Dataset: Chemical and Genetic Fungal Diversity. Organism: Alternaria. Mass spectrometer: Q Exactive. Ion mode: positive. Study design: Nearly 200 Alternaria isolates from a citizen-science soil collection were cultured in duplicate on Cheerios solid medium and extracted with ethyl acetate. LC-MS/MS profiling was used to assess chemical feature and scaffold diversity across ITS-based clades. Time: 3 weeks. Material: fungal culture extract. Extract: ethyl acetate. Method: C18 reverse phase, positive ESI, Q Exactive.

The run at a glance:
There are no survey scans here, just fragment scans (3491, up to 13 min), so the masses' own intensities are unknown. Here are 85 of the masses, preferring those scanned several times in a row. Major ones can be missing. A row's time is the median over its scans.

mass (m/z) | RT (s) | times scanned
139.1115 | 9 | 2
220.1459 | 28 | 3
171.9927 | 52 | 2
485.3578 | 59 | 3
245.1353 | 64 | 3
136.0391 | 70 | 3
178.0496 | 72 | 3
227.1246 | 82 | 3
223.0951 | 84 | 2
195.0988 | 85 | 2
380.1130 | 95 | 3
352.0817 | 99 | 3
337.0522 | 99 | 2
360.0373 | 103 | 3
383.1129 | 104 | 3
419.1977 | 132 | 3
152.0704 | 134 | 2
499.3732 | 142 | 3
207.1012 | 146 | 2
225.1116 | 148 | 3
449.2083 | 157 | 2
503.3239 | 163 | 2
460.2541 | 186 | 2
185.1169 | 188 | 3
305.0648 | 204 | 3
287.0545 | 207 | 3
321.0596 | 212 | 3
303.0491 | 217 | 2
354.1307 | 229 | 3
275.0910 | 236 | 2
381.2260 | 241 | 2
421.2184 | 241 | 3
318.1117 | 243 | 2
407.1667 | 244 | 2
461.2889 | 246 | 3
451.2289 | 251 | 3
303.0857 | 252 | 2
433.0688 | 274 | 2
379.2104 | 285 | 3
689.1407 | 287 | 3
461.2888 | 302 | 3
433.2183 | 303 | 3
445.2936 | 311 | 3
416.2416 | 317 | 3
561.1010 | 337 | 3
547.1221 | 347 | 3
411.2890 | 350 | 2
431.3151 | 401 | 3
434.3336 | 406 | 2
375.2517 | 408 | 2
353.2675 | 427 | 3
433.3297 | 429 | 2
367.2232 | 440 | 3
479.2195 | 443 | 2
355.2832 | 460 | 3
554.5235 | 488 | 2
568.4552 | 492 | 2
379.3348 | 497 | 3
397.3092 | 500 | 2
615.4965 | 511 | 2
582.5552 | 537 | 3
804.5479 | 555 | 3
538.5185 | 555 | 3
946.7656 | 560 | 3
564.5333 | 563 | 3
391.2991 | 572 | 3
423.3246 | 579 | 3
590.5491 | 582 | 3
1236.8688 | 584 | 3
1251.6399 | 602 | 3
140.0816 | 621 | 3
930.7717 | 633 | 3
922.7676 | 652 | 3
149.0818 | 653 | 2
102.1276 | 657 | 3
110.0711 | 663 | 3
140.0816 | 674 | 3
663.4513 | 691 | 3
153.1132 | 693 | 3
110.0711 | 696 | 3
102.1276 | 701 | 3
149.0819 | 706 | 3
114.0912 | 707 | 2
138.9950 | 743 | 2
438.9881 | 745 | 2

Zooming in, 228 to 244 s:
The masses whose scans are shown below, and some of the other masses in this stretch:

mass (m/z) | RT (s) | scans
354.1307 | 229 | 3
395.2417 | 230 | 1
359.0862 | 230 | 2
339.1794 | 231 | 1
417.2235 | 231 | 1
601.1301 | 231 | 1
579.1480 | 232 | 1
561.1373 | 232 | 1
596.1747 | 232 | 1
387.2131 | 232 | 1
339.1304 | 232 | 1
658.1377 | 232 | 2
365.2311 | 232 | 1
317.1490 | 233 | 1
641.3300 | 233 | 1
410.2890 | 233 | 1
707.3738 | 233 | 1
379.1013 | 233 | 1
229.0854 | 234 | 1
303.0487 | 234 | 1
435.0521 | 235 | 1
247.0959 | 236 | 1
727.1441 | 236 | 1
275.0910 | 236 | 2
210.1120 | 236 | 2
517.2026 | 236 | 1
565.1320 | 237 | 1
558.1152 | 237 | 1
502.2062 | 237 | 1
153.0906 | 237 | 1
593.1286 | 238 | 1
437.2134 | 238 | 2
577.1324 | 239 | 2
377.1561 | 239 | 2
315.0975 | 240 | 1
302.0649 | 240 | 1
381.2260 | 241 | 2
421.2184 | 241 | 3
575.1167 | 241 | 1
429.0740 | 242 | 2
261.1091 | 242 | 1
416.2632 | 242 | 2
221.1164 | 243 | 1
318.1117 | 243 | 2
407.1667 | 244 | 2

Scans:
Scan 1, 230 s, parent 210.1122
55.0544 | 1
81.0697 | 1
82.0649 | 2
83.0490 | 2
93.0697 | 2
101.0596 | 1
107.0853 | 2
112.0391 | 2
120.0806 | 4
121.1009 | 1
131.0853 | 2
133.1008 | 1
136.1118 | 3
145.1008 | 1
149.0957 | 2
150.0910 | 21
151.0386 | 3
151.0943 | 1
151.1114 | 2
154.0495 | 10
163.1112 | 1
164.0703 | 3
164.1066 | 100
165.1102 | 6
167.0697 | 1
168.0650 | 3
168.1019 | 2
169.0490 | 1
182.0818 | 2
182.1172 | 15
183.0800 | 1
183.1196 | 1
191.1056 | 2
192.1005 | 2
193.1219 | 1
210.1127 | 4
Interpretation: Composition C11H16NO3+; not identified further. Confidence 1.00.

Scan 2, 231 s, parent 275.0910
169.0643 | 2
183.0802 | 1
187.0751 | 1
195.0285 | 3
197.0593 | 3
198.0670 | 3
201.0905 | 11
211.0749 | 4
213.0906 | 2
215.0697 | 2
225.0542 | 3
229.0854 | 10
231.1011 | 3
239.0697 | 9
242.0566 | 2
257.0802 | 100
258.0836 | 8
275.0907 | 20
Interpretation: Composition C15H15O5+; not identified further. Confidence 1.00. Class: Benzopyrans.

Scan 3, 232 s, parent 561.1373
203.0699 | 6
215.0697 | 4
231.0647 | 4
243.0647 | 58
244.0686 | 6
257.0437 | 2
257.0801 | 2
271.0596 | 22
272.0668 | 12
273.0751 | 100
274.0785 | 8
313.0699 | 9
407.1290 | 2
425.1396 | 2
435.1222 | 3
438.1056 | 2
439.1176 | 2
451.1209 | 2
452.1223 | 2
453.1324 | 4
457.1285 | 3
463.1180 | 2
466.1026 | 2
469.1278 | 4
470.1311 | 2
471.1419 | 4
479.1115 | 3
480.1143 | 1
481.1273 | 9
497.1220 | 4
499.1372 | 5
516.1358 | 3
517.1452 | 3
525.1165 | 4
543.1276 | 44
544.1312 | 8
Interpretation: Fragment formulas: 543.1276 C30H23O10+, 481.1273 C29H21O7+, 313.0699 C17H13O6+, 273.0751 C15H13O5+, 271.0596 C15H11O5+, 243.0647 C14H11O4+. C30H25O11+; most likely C30H24O11 as [M+H]+. No structure assigned. Confidence 0.99.

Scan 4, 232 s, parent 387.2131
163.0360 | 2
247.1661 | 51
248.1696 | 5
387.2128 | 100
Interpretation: C21H32NaO5+; most likely C21H32O5 as [M+Na]+. No structure assigned. Confidence 0.98.
Structure candidates for C21H32O5 [M+Na]+, most likely first: Talarolutin B, CC1CC(=O)C2=C(O1)OC1(C)CCC3C(C)(C)C(O)CC(O)C3(C)C1C2, p=22%; Tricycloalternarene 6a, CC(CCC(O)C(C)(C)O)C1=CCC2(C)OC3=C(CC12)C(=O)CCC3O, p=11%; Tricycloalternarene E, CC(CO)CCCC(C)C1=CCC2(C)OC3=C(CC12O)C(=O)C(O)CC3, p=11%; Tricycloalternarene 6b, CC(CCC(O)C(C)(C)O)C1=CCC2(C)OC3=C(CC12)C(=O)C(O)CC3, p=8%; other, p=48%

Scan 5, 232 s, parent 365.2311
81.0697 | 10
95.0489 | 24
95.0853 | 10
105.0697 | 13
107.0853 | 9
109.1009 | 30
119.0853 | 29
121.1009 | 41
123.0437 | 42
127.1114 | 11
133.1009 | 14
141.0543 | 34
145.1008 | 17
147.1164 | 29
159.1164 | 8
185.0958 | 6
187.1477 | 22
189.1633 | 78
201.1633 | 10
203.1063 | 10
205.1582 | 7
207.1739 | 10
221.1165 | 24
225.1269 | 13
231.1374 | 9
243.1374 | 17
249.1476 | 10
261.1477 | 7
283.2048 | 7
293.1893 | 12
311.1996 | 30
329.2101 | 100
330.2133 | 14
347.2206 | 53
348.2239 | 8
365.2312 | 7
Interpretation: Peaks explained: 329.2101 C21H29O3+, 189.1633 C14H21+. Composition C21H33O5+; not identified further. Confidence 1.00.

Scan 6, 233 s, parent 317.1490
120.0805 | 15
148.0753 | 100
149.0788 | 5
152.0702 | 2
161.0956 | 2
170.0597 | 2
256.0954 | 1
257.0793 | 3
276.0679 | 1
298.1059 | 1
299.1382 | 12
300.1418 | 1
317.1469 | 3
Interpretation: Best ion formula, uncertain: C17H21N2O4+. Confidence 0.81.

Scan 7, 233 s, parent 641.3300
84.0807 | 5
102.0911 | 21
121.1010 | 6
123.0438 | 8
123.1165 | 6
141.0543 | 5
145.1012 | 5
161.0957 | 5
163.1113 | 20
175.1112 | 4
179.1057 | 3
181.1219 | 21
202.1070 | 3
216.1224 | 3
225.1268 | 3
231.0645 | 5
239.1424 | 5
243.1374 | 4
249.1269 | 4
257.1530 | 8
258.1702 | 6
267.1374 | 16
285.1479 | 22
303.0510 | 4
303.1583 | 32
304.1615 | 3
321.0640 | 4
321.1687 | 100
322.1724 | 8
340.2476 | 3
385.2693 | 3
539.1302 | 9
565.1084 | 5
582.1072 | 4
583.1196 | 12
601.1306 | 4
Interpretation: Composition C36H49O10+; not identified further. Confidence 0.93.

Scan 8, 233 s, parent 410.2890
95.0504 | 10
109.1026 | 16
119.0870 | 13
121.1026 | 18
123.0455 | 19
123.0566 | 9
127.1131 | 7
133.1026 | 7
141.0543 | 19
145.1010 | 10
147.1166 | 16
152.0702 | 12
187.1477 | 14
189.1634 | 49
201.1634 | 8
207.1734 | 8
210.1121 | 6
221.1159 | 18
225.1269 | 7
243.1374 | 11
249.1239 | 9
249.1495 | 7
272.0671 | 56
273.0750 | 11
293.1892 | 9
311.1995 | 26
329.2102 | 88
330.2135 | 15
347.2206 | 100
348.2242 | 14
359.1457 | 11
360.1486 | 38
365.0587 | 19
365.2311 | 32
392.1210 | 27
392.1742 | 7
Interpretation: C23H40NO5+; most likely C23H36O5 as [M+NH4]+. No structure assigned. Confidence 0.96. Class: Prenol lipids.

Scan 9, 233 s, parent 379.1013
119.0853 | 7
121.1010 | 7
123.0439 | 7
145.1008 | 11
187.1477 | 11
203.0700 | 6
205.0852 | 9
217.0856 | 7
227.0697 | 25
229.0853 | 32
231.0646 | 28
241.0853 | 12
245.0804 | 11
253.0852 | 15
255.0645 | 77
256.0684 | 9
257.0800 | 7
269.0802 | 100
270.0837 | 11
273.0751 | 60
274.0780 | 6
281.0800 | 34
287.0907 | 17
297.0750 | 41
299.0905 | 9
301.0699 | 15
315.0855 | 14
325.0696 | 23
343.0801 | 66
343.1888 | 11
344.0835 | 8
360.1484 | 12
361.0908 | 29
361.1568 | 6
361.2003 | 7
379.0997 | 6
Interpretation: Peaks explained: 343.0801 C18H15O7+, 297.0750 C17H13O5+, 281.0800 C17H13O4+, 273.0751 C15H13O5+, 269.0802 C16H13O4+, 255.0645 C15H11O4+. C18H19O9+; most likely C18H18O9 as [M+H]+. No structure assigned. Confidence 0.98.
Structure candidates for C18H18O9 [M+H]+, most likely first: Alternatain C, COc1cc(O)c2c(c1)C1=CC3OC(O)(C(=O)O)CC3(O)CC1(C)OC2=O, p=38%; other, p=62%

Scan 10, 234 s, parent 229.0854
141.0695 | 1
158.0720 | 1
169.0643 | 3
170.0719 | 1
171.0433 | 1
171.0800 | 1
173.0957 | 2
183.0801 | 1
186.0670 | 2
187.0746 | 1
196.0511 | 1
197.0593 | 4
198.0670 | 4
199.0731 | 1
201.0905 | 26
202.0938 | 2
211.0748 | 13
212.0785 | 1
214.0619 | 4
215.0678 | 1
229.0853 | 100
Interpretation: Composition C14H13O3+; not identified further. Confidence 1.00.

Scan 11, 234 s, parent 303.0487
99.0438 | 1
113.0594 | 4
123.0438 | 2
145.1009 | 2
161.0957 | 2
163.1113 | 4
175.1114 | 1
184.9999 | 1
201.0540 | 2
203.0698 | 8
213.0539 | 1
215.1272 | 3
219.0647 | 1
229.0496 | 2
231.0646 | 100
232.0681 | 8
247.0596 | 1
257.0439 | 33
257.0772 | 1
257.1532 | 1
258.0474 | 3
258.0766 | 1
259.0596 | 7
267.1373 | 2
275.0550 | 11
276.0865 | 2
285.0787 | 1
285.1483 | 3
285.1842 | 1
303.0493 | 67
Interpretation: Composition C15H11O7+; not identified further. Confidence 1.00.

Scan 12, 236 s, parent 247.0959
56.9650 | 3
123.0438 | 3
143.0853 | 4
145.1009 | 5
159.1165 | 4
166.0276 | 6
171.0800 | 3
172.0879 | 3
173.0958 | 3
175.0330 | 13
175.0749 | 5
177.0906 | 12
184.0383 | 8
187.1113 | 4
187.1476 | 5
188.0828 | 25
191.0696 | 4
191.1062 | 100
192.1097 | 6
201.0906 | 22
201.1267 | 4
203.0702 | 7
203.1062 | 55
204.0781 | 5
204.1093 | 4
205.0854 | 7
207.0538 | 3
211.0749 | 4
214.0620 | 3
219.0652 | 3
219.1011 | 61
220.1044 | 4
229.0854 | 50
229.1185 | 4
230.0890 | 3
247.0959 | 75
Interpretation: Composition C14H15O4+; not identified further. Confidence 1.00.

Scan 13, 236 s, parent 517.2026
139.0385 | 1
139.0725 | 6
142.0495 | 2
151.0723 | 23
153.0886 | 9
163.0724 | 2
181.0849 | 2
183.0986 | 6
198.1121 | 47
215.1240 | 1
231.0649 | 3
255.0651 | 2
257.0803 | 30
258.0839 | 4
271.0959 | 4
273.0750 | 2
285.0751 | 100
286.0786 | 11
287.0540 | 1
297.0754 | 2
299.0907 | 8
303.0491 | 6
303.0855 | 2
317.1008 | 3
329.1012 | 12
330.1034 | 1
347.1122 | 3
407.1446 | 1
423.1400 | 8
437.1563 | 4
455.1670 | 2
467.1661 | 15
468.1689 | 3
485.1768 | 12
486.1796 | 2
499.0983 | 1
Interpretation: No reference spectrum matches. No confident formula. Mass differences fit CH4O to 485.1768.

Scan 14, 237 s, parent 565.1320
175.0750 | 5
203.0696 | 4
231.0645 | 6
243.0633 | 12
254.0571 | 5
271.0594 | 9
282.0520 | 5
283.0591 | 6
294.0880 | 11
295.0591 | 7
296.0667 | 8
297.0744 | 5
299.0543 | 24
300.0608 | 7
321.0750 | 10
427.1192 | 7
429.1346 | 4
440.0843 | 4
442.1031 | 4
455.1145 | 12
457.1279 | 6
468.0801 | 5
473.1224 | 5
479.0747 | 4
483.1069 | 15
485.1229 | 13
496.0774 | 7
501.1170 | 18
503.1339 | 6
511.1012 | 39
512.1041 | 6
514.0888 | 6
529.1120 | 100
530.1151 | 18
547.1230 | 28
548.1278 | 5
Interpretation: C29H25O12+; most likely C29H24O12 as [M+H]+. No structure assigned. Confidence 0.99.

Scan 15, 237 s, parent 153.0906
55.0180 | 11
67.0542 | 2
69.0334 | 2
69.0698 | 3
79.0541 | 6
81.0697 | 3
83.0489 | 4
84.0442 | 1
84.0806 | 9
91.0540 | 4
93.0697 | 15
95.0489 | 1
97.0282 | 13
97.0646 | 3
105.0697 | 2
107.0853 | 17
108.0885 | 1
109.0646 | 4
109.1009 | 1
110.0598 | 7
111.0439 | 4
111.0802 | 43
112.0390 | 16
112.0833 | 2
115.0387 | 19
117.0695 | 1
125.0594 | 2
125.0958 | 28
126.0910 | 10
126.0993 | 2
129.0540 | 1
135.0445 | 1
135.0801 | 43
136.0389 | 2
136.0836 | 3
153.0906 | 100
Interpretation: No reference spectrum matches. No confident formula. Mass differences fit H2O to 135.0801, CO to 125.0958, C2H2O to 111.0802, CH2O2 to 107.0853. By mass alone: 135.0801 C9H11O+, 125.0958 C8H13O+, 111.0802 C7H11O+, 107.0853 C8H11+, 93.0697 C7H9+.

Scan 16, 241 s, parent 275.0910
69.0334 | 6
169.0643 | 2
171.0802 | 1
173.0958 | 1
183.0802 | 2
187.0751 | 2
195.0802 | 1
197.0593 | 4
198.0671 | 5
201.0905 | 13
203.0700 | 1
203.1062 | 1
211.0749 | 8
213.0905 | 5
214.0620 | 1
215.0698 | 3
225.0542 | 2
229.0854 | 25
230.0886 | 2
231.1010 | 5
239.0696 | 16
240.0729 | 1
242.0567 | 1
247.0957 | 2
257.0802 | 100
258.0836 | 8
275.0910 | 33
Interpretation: Peaks explained: 257.0802 C15H13O4+, 239.0696 C15H11O3+, 229.0854 C14H13O3+. Composition C15H15O5+; not identified further. Confidence 1.00.

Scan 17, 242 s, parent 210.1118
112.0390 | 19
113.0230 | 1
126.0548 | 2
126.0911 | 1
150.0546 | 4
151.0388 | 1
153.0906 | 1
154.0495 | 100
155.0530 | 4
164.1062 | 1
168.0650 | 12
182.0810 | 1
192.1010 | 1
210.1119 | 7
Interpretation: C11H16NO3+; most likely C11H15NO3 as [M+H]+. No structure assigned. Confidence 0.88.

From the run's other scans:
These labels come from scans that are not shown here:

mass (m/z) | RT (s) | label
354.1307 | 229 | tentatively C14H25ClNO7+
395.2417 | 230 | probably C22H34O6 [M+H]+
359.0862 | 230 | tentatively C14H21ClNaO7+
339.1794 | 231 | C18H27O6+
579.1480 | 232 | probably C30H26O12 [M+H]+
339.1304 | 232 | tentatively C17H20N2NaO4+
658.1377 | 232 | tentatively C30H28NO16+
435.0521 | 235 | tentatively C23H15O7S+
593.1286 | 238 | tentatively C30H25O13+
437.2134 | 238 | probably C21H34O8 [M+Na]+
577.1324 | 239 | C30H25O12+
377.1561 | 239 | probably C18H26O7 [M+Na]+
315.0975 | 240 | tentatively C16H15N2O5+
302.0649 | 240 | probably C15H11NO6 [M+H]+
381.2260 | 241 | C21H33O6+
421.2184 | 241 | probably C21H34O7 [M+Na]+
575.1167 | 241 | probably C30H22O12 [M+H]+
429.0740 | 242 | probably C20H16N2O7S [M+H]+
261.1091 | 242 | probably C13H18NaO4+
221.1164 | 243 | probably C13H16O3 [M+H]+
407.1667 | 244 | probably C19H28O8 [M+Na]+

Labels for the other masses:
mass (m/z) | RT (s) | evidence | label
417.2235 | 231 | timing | probably [M+Na]+ of the molecule that gives 395.2417 (C22H34O6)
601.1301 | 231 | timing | probably [M+Na]+ of the molecule that gives 579.1480 (C30H26O12)
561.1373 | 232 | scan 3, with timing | probably [M+H-H2O]+ of the molecule that gives 579.1480 (C30H26O12)
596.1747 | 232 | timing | probably [M+NH4]+ of the molecule that gives 579.1480 (C30H26O12)
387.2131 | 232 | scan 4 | probably C21H32O5 [M+Na]+
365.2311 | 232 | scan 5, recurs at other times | C21H33O5+ (perhaps background, or a peak's tail)
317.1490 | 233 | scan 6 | tentatively C17H21N2O4+
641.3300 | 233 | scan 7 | C36H49O10+
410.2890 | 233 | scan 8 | probably C23H36O5 [M+NH4]+
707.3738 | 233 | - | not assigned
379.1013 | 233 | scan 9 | probably C18H18O9 [M+H]+
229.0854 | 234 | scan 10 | C14H13O3+
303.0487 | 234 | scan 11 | C15H11O7+
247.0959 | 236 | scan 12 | C14H15O4+
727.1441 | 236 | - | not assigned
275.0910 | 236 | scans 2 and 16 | C15H15O5+
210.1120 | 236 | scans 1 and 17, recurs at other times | probably C11H15NO3 [M+H]+ (perhaps background, or a peak's tail)
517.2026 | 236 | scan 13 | not assigned
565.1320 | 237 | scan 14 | probably C29H24O12 [M+H]+
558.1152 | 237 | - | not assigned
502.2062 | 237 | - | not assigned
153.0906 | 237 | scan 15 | not assigned
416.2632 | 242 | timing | probably [M+NH4]+ of the molecule that gives 421.2184 (C21H34O7)
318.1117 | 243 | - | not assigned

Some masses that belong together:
- At 230 s, 2 masses probably come from one molecule, C22H34O6: 395.2417 [M+H]+ and 417.2235 [M+Na]+.
- At 232 s, 4 masses probably come from one molecule, C30H26O12: 579.1480 [M+H]+, 601.1301 [M+Na]+, 596.1747 [M+NH4]+ and 561.1373 [M+H-H2O]+.
- At 241 s, 2 masses probably come from one molecule, C21H34O7: 421.2184 [M+Na]+ and 416.2632 [M+NH4]+.